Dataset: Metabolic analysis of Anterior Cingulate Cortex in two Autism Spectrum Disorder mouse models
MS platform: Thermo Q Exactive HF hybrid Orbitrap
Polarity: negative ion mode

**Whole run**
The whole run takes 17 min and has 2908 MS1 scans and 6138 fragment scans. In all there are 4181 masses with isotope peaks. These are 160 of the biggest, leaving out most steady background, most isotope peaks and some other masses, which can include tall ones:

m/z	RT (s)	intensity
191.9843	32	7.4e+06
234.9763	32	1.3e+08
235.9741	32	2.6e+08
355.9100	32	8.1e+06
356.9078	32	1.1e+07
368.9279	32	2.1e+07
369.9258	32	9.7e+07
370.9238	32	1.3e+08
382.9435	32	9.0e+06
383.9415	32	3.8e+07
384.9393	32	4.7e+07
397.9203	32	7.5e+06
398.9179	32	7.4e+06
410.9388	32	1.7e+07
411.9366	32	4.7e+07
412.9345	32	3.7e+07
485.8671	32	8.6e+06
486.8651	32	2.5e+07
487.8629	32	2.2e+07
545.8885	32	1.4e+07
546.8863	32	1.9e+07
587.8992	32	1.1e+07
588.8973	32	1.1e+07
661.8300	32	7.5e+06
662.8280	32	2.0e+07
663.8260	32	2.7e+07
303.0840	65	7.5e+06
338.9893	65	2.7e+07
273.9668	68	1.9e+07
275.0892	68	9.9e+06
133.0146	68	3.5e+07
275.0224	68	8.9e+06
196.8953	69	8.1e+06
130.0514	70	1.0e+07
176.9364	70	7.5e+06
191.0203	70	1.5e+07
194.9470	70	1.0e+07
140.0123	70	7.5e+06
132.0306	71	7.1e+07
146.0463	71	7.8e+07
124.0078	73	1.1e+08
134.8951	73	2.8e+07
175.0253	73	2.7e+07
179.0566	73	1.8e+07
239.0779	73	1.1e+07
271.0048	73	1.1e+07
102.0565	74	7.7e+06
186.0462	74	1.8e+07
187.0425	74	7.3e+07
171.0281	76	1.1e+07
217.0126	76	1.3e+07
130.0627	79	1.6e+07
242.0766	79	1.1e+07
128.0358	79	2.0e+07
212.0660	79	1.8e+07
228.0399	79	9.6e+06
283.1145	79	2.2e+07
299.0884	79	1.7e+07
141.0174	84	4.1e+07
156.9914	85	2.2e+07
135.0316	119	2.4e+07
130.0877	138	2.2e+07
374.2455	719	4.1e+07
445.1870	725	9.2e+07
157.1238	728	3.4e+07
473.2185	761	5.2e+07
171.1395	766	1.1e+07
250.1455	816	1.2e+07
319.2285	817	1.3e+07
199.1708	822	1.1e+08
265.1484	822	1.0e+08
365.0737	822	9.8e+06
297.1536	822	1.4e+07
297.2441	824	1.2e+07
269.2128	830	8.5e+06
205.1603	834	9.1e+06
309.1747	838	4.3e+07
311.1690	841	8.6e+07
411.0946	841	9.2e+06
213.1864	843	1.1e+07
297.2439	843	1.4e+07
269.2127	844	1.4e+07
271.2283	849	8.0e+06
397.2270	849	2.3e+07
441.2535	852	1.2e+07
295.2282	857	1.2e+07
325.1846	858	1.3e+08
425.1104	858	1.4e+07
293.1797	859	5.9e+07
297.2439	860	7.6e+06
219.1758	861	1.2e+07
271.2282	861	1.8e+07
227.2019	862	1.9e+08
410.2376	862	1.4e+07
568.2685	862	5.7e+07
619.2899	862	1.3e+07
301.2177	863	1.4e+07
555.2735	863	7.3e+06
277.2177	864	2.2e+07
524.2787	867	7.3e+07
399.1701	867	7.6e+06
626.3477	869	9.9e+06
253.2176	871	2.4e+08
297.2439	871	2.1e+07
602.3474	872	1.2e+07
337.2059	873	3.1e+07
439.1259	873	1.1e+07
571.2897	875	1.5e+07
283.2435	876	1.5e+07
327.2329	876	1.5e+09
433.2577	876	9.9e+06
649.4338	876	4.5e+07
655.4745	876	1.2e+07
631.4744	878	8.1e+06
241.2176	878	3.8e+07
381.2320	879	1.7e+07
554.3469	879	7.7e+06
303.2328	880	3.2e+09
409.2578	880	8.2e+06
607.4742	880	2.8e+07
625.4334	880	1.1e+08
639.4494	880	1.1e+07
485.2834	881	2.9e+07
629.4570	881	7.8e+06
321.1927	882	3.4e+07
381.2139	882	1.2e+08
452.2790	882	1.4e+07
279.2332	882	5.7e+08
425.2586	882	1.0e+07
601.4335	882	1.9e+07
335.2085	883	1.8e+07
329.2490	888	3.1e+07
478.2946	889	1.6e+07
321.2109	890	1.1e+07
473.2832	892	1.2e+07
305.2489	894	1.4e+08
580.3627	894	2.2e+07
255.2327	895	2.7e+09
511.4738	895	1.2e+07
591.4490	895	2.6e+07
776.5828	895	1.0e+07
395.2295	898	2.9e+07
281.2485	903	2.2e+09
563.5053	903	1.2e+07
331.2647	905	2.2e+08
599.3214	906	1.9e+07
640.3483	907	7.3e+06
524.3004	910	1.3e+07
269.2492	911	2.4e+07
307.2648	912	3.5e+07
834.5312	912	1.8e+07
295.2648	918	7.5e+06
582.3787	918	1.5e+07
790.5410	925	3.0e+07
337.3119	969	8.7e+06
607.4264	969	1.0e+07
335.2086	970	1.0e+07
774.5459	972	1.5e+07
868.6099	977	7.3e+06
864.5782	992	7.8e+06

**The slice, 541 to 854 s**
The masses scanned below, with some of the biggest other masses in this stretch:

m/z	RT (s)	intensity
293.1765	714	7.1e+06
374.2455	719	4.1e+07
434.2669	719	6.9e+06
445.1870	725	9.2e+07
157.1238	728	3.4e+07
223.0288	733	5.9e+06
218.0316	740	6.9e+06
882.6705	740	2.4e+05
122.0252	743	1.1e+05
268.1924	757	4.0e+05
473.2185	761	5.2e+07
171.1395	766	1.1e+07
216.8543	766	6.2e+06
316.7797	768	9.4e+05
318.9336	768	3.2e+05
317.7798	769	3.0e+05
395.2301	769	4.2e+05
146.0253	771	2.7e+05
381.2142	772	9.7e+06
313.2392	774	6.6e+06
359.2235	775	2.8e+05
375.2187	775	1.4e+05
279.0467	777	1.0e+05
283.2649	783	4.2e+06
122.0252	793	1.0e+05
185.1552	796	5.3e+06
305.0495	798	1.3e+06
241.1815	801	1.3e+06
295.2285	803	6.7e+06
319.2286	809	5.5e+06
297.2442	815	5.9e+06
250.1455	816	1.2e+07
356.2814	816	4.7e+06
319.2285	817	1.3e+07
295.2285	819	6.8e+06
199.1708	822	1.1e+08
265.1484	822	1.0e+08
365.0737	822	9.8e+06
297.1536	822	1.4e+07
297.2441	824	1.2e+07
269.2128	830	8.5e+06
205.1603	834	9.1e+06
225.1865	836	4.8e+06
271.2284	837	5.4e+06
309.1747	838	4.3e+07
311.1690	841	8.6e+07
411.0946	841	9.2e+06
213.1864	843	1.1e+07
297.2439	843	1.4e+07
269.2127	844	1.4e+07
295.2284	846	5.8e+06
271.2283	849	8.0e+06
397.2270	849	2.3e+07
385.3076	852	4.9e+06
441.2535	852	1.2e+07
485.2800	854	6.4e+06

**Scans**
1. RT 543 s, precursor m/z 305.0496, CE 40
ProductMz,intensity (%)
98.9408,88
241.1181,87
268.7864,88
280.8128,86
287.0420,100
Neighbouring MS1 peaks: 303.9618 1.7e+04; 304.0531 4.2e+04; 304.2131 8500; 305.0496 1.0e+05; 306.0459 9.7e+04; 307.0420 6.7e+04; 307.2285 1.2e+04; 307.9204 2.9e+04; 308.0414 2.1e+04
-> Best ion formula, uncertain: C15H13O5S-. Some main peaks are unassigned, so the spectrum may be mixed.

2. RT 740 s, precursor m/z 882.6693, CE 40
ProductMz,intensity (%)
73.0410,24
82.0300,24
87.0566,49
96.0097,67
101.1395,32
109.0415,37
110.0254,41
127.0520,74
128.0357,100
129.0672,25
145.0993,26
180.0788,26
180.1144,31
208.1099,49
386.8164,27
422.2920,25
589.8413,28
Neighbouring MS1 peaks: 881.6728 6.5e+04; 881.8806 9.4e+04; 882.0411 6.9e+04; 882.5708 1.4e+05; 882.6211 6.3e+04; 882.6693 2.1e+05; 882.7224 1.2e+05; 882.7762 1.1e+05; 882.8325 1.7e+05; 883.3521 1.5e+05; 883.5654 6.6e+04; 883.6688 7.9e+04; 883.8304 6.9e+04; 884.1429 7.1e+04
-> Not annotated. The spectrum may be mixed.

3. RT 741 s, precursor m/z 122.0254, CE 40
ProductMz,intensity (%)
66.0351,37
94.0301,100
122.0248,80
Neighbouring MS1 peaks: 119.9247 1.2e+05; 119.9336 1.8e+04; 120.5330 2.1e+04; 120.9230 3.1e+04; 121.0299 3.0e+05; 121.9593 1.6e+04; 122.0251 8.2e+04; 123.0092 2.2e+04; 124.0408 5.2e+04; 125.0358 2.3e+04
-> Likely formula C6H5NO2 ([M-H]-, ion C6H4NO2-). (p = 0.99).
Candidates for C6H5NO2 [M-H]-, with the chance of each: 1H-pyrrole-2,5-dicarbaldehyde, O=Cc1ccc(C=O)[nH]1: 0.08; 1H-pyrrole-2,4-dicarbaldehyde, O=Cc1c[nH]c(C=O)c1: 0.05; other: 0.87
Assigned peaks: 66.0351: C4H4N- loss of C2O2; 94.0301: C5H4NO- loss of CO; 122.0248: precursor

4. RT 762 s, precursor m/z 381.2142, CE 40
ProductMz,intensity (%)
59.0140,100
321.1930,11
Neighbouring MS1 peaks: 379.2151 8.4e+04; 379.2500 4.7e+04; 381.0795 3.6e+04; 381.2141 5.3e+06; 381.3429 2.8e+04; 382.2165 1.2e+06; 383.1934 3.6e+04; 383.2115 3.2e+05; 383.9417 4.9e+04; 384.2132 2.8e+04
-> Formula only (level 4): ion C17H33O9-; adduct uncertain.
Assigned peaks: 59.0140: C2H3O2-; 321.1930: C15H29O7- loss of C2H4O2

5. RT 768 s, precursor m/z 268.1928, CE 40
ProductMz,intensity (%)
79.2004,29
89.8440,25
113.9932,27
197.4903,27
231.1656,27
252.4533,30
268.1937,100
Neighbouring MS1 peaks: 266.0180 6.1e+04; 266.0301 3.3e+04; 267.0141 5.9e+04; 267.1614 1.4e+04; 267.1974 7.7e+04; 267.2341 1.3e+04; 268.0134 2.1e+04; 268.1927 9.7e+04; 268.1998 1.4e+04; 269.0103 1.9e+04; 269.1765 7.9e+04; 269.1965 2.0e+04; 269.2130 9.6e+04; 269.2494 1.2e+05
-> Best ion formula, uncertain: C15H26NO3-. This scan alone may not settle the call. Some main peaks are unassigned, so the spectrum may be mixed.

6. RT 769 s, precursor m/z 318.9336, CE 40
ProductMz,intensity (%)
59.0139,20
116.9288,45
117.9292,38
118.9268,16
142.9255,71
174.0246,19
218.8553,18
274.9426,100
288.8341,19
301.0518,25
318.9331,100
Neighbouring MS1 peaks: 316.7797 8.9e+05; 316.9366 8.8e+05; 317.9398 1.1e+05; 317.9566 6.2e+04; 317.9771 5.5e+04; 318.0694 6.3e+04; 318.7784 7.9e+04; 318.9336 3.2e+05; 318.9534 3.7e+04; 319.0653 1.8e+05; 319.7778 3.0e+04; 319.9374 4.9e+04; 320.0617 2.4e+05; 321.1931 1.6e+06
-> Likely inorganic or metal-containing ion. (p = 0.80) The spectrum may be mixed.

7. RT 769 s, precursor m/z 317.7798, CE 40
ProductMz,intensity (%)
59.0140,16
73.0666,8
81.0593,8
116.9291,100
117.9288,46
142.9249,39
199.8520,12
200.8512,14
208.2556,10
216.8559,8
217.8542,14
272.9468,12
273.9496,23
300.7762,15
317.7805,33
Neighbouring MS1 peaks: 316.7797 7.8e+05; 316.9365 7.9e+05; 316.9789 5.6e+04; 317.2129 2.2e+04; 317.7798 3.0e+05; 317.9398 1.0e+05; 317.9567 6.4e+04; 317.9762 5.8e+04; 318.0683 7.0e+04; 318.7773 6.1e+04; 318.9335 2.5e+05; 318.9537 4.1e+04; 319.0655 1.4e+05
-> Likely inorganic or metal-containing ion. (p = 0.80) The spectrum may be mixed.

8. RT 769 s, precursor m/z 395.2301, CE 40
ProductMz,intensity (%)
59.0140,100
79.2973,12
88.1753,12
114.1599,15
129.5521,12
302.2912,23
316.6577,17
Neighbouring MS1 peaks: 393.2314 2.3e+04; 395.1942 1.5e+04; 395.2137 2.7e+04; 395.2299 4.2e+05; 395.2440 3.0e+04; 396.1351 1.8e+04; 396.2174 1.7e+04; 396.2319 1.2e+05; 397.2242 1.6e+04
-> Best ion formula, uncertain: C18H35O9-. This scan alone may not settle the call. (p = 0.72).
Assigned peaks: 59.0140: C2H3O2-

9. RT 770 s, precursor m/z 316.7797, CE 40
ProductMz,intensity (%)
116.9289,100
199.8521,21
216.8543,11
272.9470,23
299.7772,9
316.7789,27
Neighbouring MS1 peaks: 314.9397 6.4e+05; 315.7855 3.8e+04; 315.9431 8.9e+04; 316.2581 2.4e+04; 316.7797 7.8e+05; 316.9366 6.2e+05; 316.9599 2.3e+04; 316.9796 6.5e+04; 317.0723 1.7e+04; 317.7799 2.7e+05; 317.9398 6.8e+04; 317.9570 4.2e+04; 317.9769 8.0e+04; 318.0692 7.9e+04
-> Likely inorganic or metal-containing ion. (p = 0.80)

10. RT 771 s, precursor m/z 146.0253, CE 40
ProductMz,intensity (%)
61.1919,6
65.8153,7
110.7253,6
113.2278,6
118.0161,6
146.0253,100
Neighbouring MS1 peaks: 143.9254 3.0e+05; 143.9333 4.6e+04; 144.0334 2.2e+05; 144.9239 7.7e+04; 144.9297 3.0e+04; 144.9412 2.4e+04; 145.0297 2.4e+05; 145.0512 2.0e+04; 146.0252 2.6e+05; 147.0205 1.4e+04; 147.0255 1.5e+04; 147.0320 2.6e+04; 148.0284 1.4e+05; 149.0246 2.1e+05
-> Best ion formula, uncertain: C8H4NO2-. This scan alone may not settle the call.

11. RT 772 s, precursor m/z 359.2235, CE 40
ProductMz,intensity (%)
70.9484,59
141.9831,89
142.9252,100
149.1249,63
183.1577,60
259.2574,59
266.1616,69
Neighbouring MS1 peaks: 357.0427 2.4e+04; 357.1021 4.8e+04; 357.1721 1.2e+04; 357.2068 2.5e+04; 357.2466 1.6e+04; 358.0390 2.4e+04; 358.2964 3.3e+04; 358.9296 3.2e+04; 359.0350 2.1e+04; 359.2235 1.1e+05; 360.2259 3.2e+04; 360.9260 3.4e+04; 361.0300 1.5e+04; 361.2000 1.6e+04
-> Best ion formula, uncertain: C22H31O4-. Some main peaks are unassigned, so the spectrum may be mixed.

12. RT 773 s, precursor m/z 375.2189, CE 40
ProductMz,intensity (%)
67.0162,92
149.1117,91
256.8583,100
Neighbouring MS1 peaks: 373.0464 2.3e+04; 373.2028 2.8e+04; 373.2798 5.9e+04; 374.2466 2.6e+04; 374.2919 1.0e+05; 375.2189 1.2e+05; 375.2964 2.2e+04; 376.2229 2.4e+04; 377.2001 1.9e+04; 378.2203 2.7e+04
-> Best ion formula, uncertain: C22H31O5-. Some main peaks are unassigned, so the spectrum may be mixed.

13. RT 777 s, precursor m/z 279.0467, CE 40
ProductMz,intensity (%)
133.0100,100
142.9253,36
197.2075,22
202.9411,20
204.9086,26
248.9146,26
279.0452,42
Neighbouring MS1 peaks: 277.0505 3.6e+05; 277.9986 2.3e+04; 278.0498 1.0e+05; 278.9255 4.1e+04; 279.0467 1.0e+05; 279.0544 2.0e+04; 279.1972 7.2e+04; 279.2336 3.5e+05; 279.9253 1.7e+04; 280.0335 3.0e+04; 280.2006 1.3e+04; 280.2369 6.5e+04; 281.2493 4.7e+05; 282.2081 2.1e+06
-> Likely inorganic or metal-containing ion. (p = 0.80) The spectrum may be mixed.

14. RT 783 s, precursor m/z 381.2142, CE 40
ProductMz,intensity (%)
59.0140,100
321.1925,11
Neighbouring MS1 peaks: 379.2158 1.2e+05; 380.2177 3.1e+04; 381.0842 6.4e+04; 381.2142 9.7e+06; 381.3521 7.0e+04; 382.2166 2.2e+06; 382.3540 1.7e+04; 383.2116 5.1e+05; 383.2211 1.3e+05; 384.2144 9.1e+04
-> The ion is best explained as C17H33O9-.
Assigned peaks: 59.0140: C2H3O2-; 321.1925: C15H29O7- loss of C2H4O2

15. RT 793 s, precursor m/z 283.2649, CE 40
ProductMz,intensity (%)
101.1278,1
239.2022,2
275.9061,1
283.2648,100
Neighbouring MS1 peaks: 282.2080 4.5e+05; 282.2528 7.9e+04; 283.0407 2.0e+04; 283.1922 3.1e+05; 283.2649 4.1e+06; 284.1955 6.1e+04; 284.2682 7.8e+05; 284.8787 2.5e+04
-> The ion is C18H35O2-. May be an in-source fragment. (p = 0.98).
Assigned peaks: 239.2022: C15H27O2- loss of C3H8; 283.2648: precursor

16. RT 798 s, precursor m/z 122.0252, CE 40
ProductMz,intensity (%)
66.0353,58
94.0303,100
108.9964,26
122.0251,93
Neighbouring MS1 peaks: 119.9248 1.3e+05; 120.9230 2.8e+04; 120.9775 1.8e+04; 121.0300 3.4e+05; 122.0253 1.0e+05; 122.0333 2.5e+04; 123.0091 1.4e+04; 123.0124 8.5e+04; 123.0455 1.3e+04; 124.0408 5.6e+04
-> Likely formula C6H5NO2 ([M-H]-, ion C6H4NO2-). (p = 0.91).
Candidates for C6H5NO2 [M-H]-, with the chance of each: 3-hydroxypyridine-2-carbaldehyde, O=Cc1ncccc1O: 0.12; 4-oxo-1H-pyridine-2-carbaldehyde, O=Cc1cc(=O)cc[nH]1: 0.05; other: 0.83
Assigned peaks: 66.0353: C4H4N- loss of C2O2; 94.0303: C5H4NO- loss of CO; 122.0251: precursor

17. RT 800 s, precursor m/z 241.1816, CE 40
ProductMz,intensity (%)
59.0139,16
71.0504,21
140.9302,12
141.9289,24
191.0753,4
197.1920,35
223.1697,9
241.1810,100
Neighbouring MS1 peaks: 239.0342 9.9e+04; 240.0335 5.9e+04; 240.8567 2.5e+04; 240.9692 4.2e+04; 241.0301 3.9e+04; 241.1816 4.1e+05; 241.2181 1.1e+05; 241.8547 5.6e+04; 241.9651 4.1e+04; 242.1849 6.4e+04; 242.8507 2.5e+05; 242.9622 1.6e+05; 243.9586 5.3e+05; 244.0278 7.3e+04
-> Likely formula C14H26O3 ([M-H]-, ion C14H25O3-). (p = 0.93).
Candidates for C14H26O3 [M-H]-, with the chance of each: 4-keto myristic acid, CCCCCCCCCCC(=O)CCC(=O)O: 0.07; 12-oxotetradecanoic acid, CCC(=O)CCCCCCCCCCC(=O)O: 0.03; other: 0.90
Assigned peaks: 59.0139: C2H3O2- loss of C12H22O; 71.0504: C4H7O- loss of C10H18O2; 197.1920: C13H25O- loss of CO2; 241.1810: precursor

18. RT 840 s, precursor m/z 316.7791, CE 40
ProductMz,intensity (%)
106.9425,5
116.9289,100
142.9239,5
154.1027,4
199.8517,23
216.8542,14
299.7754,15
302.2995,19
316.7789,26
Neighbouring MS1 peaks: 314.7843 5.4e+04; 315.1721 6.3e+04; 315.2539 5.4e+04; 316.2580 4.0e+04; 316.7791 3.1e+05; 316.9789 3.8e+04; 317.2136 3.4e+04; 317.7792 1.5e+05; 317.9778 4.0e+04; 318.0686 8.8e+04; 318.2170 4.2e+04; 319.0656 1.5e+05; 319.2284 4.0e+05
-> Likely inorganic or metal-containing ion. (p = 0.80)

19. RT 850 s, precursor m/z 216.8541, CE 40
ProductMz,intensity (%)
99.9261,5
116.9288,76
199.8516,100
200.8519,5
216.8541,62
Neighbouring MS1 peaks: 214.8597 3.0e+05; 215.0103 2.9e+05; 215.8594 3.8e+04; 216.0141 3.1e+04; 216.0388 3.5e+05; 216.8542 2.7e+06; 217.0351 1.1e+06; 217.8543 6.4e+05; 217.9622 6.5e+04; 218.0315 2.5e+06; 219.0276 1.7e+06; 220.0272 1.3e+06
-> Likely inorganic or metal-containing ion. (p = 0.80)

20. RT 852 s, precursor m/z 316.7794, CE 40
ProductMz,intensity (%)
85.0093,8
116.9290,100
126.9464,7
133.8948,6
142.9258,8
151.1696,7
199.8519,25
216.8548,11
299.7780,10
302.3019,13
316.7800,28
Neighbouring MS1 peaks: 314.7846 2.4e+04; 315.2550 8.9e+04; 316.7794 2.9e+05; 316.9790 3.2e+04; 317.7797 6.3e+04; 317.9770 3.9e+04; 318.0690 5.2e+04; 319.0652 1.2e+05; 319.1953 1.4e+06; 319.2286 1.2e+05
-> Likely inorganic or metal-containing ion. (p = 0.80)

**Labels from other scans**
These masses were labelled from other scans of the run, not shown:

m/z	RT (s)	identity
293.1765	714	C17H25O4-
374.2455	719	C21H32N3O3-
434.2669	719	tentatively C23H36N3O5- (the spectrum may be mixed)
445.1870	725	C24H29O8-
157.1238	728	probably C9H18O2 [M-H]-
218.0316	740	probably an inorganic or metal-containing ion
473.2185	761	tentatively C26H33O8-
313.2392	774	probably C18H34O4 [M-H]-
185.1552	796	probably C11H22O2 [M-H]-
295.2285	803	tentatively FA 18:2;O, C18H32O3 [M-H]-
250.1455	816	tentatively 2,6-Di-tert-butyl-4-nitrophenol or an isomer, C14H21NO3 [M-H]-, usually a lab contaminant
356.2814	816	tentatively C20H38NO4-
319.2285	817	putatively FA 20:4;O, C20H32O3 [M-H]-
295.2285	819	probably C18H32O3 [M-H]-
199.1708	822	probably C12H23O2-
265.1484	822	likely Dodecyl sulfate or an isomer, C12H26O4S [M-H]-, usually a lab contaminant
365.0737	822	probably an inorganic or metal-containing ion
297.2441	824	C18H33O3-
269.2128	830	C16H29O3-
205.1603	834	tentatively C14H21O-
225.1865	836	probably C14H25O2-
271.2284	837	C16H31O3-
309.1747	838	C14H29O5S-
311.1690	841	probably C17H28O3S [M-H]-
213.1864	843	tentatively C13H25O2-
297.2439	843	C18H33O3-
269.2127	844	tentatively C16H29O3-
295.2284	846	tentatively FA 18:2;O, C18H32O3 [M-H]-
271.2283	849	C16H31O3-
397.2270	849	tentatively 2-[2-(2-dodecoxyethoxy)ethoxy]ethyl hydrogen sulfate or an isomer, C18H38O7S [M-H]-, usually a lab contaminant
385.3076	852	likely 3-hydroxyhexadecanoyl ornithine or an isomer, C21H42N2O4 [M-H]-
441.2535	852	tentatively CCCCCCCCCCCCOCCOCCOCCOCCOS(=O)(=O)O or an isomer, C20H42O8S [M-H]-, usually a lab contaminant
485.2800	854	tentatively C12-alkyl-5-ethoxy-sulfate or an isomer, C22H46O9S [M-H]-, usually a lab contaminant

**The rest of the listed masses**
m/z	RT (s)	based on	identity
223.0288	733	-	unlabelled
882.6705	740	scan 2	unlabelled
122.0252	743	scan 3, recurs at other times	probably C6H5NO2 [M-H]- (perhaps background, or a peak's tail)
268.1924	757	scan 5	tentatively C15H26NO3- (the spectrum may be mixed)
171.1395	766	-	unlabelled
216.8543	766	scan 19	probably an inorganic or metal-containing ion
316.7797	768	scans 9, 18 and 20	probably an inorganic or metal-containing ion
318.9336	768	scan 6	probably an inorganic or metal-containing ion
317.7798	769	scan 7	probably an inorganic or metal-containing ion
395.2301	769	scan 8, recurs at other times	tentatively C18H35O9- (perhaps background, or a peak's tail)
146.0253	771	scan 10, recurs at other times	tentatively C8H4NO2- (perhaps background, or a peak's tail)
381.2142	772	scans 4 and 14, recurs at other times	C17H33O9- (perhaps background, or a peak's tail)
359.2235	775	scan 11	tentatively C22H31O4- (the spectrum may be mixed)
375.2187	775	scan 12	tentatively C22H31O5- (the spectrum may be mixed)
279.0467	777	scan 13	probably an inorganic or metal-containing ion
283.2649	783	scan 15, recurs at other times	C18H35O2- (perhaps background, or a peak's tail)
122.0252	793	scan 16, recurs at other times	probably C6H5NO2 [M-H]- (perhaps background, or a peak's tail)
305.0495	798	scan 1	tentatively C15H13O5S- (the spectrum may be mixed)
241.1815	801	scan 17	probably C14H26O3 [M-H]-
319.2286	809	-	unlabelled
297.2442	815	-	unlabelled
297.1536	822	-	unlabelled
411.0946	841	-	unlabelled